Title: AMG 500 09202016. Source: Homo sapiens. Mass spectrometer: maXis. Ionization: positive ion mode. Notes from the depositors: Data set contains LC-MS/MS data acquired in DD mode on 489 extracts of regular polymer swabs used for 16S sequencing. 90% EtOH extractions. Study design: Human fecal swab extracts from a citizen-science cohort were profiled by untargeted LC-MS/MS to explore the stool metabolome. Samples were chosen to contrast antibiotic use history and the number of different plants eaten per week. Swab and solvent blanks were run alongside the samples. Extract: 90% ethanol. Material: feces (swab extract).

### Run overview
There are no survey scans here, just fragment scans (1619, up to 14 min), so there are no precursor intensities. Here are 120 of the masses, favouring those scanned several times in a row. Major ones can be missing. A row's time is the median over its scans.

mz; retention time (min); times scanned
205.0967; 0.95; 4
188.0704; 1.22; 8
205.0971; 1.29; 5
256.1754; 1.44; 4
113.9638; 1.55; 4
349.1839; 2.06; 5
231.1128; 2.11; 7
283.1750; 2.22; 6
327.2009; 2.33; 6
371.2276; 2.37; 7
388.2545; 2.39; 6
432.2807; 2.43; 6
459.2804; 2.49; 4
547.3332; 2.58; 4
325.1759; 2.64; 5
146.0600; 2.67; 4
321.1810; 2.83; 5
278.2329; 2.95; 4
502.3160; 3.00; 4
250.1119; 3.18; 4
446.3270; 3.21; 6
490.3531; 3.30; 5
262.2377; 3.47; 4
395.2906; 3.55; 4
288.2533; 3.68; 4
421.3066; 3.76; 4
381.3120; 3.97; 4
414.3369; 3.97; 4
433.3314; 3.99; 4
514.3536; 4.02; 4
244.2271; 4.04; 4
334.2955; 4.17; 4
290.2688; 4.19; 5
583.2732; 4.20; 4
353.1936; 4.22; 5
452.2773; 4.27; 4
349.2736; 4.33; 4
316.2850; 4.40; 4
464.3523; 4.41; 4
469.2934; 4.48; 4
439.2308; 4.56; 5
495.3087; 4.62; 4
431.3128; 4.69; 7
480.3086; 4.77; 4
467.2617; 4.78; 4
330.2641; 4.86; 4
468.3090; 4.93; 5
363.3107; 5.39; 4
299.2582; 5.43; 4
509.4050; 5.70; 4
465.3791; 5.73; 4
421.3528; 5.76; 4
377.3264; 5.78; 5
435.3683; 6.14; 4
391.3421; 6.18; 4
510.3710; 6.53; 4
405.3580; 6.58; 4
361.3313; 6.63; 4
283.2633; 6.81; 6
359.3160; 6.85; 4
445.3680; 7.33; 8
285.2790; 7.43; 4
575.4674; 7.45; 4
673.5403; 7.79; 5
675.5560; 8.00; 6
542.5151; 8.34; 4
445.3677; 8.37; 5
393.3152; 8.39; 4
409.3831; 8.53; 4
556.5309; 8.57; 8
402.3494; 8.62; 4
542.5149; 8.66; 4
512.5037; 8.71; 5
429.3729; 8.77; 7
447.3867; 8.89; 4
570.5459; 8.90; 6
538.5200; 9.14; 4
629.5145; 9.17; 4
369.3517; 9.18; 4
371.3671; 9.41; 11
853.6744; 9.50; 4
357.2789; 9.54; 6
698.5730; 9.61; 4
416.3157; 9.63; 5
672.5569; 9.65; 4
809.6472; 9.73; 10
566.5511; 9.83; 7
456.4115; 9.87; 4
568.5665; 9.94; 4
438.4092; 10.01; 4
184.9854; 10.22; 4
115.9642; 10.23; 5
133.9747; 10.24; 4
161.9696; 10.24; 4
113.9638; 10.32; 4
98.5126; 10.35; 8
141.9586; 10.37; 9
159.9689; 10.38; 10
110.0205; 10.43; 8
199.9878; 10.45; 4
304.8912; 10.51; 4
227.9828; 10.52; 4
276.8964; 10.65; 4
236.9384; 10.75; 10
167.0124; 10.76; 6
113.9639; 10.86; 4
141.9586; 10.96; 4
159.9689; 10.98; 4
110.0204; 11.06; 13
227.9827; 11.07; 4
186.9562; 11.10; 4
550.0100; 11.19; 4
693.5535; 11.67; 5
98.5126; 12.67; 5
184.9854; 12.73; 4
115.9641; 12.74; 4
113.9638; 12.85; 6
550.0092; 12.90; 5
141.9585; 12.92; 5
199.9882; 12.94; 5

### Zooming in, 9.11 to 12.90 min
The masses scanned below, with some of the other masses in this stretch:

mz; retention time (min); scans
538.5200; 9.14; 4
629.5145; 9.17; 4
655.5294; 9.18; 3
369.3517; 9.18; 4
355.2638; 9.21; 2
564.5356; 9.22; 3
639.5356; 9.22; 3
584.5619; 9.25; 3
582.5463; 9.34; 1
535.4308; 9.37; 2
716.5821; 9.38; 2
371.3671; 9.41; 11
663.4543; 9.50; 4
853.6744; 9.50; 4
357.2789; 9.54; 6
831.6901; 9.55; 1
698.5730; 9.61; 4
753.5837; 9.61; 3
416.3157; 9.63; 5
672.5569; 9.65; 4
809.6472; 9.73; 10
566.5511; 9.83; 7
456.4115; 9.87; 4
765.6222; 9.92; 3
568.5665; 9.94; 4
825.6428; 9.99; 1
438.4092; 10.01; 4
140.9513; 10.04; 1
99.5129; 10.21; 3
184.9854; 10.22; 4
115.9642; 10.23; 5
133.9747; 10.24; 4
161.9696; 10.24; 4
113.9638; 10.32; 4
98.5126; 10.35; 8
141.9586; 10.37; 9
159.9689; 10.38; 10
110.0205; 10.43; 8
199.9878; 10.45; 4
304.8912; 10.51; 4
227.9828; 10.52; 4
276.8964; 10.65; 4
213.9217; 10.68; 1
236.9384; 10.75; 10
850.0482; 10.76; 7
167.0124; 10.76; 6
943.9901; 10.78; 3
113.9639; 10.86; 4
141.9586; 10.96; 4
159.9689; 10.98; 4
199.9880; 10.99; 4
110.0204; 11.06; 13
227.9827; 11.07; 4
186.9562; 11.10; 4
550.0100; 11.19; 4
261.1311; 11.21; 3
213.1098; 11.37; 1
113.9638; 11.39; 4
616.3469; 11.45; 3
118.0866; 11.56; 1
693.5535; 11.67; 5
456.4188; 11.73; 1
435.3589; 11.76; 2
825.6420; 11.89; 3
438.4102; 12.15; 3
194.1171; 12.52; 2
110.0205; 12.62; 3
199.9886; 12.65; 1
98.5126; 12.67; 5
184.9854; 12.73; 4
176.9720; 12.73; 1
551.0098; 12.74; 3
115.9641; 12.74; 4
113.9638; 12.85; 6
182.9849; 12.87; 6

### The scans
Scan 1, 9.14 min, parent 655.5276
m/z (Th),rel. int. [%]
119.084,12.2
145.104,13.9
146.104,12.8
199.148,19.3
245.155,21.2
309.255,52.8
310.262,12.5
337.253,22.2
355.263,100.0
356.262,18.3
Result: Ion formula probably C42H71O5+. This scan alone may not settle the call. Confidence 0.61.
Peak formulas, by exact mass:
  355.263 = C24H35O2+
  337.253 = C24H33O+
  199.148 = C15H19+

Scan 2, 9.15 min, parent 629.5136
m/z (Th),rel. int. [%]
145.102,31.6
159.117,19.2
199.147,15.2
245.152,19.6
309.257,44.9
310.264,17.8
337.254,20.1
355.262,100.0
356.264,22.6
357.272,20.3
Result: C40H69O5+; most likely C40H68O5 as [M+H]+. No structure assigned. Confidence 0.92. Class: Steroids and steroid derivatives.
Candidates for C40H68O5 [M+H]+, with the chance of each:
  CCCCCCCCCCCCCCCC(=O)OC1CCC2(C)C(CCC3C2CC(=O)C2(C)C(C(C)CCC(=O)O)CCC32)C1 (in silico), p=15%
  CCCCCCCCCCCCCCCC(=O)OC(=O)CCC(C)C1CCC2C3CCC4CC(O)CCC4(C)C3CC(=O)C12C (in silico), p=3%
  other, p=82%
Peak formulas, by exact mass:
  355.262 = C24H35O2+
  337.254 = C24H33O+
  309.257 = C23H33+
  159.117 = C12H15+
  145.102 = C11H13+

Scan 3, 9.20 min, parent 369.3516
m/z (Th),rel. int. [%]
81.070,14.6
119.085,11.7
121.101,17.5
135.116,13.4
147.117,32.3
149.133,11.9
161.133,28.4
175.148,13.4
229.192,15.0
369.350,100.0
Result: Composition C27H45+; not identified further. Confidence 1.00.
Peak formulas, by exact mass:
  369.350 = precursor
  175.148 = C13H19+
  161.133 = C12H17+
  149.133 = C11H17+
  147.117 = C11H15+
  135.116 = C10H15+
  121.101 = C9H13+
  119.085 = C9H11+
  81.070 = C6H9+

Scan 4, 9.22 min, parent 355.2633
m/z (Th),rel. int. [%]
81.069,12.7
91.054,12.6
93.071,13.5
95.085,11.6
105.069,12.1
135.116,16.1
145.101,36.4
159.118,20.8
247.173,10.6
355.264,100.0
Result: Composition C24H35O2+; not identified further. Confidence 0.99.
Peak formulas, by exact mass:
  355.264 = precursor
  145.101 = C11H13+
  135.116 = C10H15+
  105.069 = C8H9+
  95.085 = C7H11+
  93.071 = C7H9+
  91.054 = C7H7+
  81.069 = C6H9+

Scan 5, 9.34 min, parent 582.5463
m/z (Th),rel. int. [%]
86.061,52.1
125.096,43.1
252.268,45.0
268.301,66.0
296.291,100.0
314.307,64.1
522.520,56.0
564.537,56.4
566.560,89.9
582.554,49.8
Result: Ion formula probably C36H72NO4+. Much of the strong signal is not assigned to this ion.

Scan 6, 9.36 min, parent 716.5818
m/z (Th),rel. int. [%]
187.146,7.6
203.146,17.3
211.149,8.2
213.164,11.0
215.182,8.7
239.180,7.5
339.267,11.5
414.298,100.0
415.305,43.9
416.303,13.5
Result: Ion formula probably C44H78NO6+. Confidence 0.88.
Peak formulas, by exact mass:
  339.267 = C24H35O+
  239.180 = C18H23+
  213.164 = C16H21+
  211.149 = C16H19+

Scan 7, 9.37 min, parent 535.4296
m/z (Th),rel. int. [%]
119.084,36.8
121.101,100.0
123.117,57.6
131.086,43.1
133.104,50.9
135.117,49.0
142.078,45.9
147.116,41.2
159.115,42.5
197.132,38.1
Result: Ion formula probably C40H55+.

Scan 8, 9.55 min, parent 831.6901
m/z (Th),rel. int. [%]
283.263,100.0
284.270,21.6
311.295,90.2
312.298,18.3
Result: Ion formula probably C48H95O10+. This ion alone may not settle the call. Confidence 0.55.
Peak formulas, by exact mass:
  311.295 = C20H39O2+
  283.263 = C18H35O2+

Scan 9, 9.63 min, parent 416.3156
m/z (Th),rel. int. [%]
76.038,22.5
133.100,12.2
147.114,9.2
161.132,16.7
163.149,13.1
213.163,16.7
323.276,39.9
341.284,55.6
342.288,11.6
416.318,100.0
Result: Composition C26H42NO3+; not identified further. Confidence 1.00.
Peak formulas, by exact mass:
  416.318 = precursor
  341.284 = C24H37O+ loss of C2H5NO2
  213.163 = C16H21+
  163.149 = C12H19+
  161.132 = C12H17+
  133.100 = C10H13+
  76.038 = C2H6NO2+

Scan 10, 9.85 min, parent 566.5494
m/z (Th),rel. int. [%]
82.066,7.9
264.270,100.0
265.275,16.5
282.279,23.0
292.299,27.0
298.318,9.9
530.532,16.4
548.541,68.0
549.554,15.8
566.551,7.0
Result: Level 3: Cer 18:1;O2/18:0 | C36H71NO3 | [M+H]+.
Peak formulas, by exact mass:
  566.551 = precursor
  548.541 = C36H70NO2+ loss of H2O
  292.299 = C20H38N+
  282.279 = C18H36NO+
  82.066 = C5H8N+

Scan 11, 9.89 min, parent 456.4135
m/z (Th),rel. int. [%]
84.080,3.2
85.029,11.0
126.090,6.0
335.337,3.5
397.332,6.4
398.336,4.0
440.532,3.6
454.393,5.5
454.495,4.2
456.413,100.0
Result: Small ions: 85.029 C4H5O2+, 84.080 C5H10N+. Often a marker: 84.080 (lysine or pipecolate immonium); isomers are possible. No confident formula. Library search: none.

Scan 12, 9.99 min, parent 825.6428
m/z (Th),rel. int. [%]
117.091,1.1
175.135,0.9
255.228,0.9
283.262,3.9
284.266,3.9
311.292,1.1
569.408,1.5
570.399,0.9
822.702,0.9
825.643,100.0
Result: Small ions: 117.091 C6H13O2+. No confident formula. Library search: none.

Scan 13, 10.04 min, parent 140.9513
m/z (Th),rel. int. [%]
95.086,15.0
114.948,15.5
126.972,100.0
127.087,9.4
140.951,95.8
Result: Likely inorganic or metal-containing ion. Confidence 0.65.

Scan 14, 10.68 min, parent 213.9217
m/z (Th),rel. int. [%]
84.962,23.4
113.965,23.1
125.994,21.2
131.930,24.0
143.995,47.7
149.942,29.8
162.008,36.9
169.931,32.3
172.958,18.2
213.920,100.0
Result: Likely inorganic or metal-containing ion. Confidence 0.65.

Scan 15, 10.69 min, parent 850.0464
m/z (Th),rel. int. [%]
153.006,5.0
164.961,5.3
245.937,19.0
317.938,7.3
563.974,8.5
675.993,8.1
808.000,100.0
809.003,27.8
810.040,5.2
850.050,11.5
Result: Ion formula probably C36H25KN7O10S3+. Confidence 0.55.
Peak formulas, by exact mass:
  850.050 = precursor
  810.040 = C35H25KN5O10S3+ loss of CN2
  808.000 = C33H19KN7O10S3+ loss of C3H6
  245.937 = C3H4NO8S2+
  164.961 = C2HN2O5S+
  153.006 = C4H6KN2O2+

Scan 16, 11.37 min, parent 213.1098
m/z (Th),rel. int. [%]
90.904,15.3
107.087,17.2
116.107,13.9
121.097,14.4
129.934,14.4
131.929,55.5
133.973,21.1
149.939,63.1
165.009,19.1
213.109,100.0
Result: Small ions: 121.097 C4H13N2O2+. No confident formula. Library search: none.

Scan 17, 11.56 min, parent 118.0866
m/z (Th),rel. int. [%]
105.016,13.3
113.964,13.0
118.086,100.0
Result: Ion formula probably C5H12NO2+.

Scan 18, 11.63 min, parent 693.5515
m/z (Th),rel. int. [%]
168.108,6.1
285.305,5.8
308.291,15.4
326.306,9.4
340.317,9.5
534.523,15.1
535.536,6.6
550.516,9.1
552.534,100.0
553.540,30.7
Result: C37H78N2O7P+; most likely C37H77N2O7P as [M+H]+. No structure assigned. This scan alone may not settle the call. Confidence 0.74.
Peak formulas, by exact mass:
  552.534 = C35H70NO3+
  534.523 = C35H68NO2+
  326.306 = C20H40NO2+

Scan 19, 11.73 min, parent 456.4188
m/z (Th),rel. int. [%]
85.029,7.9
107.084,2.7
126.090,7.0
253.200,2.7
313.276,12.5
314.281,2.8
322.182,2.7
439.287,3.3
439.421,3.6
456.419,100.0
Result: No confident formula. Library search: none.

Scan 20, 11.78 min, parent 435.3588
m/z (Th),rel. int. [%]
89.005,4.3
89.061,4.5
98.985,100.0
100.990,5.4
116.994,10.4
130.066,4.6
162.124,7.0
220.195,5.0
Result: Tentatively Tris(2-ethylhexyl)phosphate, CCCCC(CC)COP(=O)(OCC(CC)CCCC)OCC(CC)CCCC or a related isomer (C24H51O4P, [M+H]+). This scan alone may not settle the call. Confidence 0.52.
Candidates for C24H51O4P [M+H]+, with the chance of each:
  Tris(2-ethylhexyl)phosphate, CCCCC(CC)COP(=O)(OCC(CC)CCCC)OCC(CC)CCCC, p=32%
  didodecyl hydrogen phosphate, CCCCCCCCCCCCOP(=O)(O)OCCCCCCCCCCCC, p=4%
  trioctyl phosphate, CCCCCCCCOP(=O)(OCCCCCCCC)OCCCCCCCC, p=3%
  other, p=61%
Peak formulas, by exact mass:
  98.985 = H4O4P+

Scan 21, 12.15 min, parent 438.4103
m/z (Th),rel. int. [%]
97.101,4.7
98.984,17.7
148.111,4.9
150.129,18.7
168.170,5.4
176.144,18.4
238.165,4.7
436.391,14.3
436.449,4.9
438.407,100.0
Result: Small ions: 97.101 C7H13+. No confident formula. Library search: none.

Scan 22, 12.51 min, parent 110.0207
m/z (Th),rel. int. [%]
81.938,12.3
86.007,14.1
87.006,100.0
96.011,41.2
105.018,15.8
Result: Likely inorganic or metal-containing ion. This scan alone may not settle the call. Confidence 0.90.

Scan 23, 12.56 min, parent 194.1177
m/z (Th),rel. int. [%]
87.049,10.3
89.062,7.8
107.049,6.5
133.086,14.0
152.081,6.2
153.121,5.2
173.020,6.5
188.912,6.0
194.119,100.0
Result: Ion formula probably C11H16NO2+.

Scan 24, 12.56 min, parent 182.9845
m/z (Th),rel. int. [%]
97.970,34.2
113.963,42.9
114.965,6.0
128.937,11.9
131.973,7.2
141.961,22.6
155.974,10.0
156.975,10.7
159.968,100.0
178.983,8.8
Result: Likely inorganic or metal-containing ion. Confidence 0.80.

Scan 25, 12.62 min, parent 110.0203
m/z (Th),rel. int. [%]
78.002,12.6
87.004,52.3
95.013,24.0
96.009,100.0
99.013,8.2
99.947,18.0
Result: Likely inorganic or metal-containing ion. This scan alone may not settle the call. Confidence 0.90.

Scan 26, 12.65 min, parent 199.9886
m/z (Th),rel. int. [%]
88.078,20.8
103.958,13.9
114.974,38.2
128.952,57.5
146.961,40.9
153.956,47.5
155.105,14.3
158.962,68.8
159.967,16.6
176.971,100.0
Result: Likely inorganic or metal-containing ion. Confidence 0.80.

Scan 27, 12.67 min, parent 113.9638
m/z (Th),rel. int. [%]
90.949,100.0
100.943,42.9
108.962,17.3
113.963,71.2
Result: Likely iron adduct ion: FeC2H4NO+. Confidence 0.96.

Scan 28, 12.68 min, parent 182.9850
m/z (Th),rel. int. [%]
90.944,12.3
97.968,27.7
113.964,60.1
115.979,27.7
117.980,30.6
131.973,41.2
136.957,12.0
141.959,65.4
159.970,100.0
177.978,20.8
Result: Likely inorganic or metal-containing ion. Confidence 0.80.

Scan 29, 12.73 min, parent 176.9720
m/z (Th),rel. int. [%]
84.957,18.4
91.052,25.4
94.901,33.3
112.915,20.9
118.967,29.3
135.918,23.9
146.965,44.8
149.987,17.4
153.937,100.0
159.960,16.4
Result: Likely inorganic or metal-containing ion. Confidence 0.65.

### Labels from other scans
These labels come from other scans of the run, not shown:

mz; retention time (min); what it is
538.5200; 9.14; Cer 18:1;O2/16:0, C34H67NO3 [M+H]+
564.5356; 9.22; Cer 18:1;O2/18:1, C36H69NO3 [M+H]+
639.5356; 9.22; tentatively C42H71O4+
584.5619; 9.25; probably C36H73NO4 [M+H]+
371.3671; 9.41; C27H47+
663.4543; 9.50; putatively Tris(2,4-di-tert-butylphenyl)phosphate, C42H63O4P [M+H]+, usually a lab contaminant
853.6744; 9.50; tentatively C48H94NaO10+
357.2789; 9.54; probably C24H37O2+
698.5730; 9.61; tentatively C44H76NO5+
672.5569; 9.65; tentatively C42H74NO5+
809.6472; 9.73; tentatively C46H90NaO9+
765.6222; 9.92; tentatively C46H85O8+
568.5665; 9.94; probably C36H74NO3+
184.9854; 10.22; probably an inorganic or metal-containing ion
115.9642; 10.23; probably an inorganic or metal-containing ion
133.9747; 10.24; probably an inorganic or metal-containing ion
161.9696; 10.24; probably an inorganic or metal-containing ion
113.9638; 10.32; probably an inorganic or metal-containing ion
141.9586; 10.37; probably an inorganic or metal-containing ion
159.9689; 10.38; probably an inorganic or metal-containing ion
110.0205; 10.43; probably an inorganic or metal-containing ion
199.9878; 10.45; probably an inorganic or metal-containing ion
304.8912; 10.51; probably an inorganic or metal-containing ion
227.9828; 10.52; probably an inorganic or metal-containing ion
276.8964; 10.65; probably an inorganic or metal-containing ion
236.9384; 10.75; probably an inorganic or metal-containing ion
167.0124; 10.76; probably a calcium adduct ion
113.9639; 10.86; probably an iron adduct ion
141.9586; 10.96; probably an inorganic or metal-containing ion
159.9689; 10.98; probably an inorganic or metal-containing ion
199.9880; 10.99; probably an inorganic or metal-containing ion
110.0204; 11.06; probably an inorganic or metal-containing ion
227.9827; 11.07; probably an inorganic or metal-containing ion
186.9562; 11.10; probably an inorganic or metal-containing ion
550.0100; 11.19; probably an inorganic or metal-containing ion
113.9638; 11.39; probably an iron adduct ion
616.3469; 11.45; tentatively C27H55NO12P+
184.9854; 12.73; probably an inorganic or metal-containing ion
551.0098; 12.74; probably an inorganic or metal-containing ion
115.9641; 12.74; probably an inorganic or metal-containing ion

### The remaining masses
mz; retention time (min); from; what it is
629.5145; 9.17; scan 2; probably C40H68O5 [M+H]+
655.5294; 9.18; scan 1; tentatively C42H71O5+
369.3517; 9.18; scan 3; C27H45+
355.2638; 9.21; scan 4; C24H35O2+
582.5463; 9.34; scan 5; tentatively C36H72NO4+ (the spectrum may be mixed)
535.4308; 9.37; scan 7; tentatively C40H55+
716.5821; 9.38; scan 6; tentatively C44H78NO6+
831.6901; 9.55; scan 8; tentatively C48H95O10+
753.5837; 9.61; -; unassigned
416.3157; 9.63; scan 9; C26H42NO3+
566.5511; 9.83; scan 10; Cer 18:1;O2/18:0, C36H71NO3 [M+H]+
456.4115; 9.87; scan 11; unassigned
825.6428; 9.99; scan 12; unassigned
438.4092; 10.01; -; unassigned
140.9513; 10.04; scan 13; probably an inorganic or metal-containing ion
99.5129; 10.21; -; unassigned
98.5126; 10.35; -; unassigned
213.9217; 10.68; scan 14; probably an inorganic or metal-containing ion
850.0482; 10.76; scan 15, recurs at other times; tentatively C36H25KN7O10S3+ (perhaps background, or a peak's tail)
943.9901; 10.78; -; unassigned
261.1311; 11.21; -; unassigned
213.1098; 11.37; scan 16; unassigned
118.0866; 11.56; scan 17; tentatively C5H12NO2+
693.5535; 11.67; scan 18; probably C37H77N2O7P [M+H]+
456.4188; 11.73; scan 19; unassigned
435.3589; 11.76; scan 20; tentatively Tris(2-ethylhexyl)phosphate or an isomer, C24H51O4P [M+H]+, usually a lab contaminant
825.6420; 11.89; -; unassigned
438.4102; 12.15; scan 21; unassigned
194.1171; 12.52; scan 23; tentatively C11H16NO2+
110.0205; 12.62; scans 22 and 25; probably an inorganic or metal-containing ion
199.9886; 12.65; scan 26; probably an inorganic or metal-containing ion
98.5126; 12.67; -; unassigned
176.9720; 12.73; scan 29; probably an inorganic or metal-containing ion
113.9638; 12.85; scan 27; probably an iron adduct ion
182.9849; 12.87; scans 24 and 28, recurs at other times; probably an inorganic or metal-containing ion (perhaps background, or a peak's tail)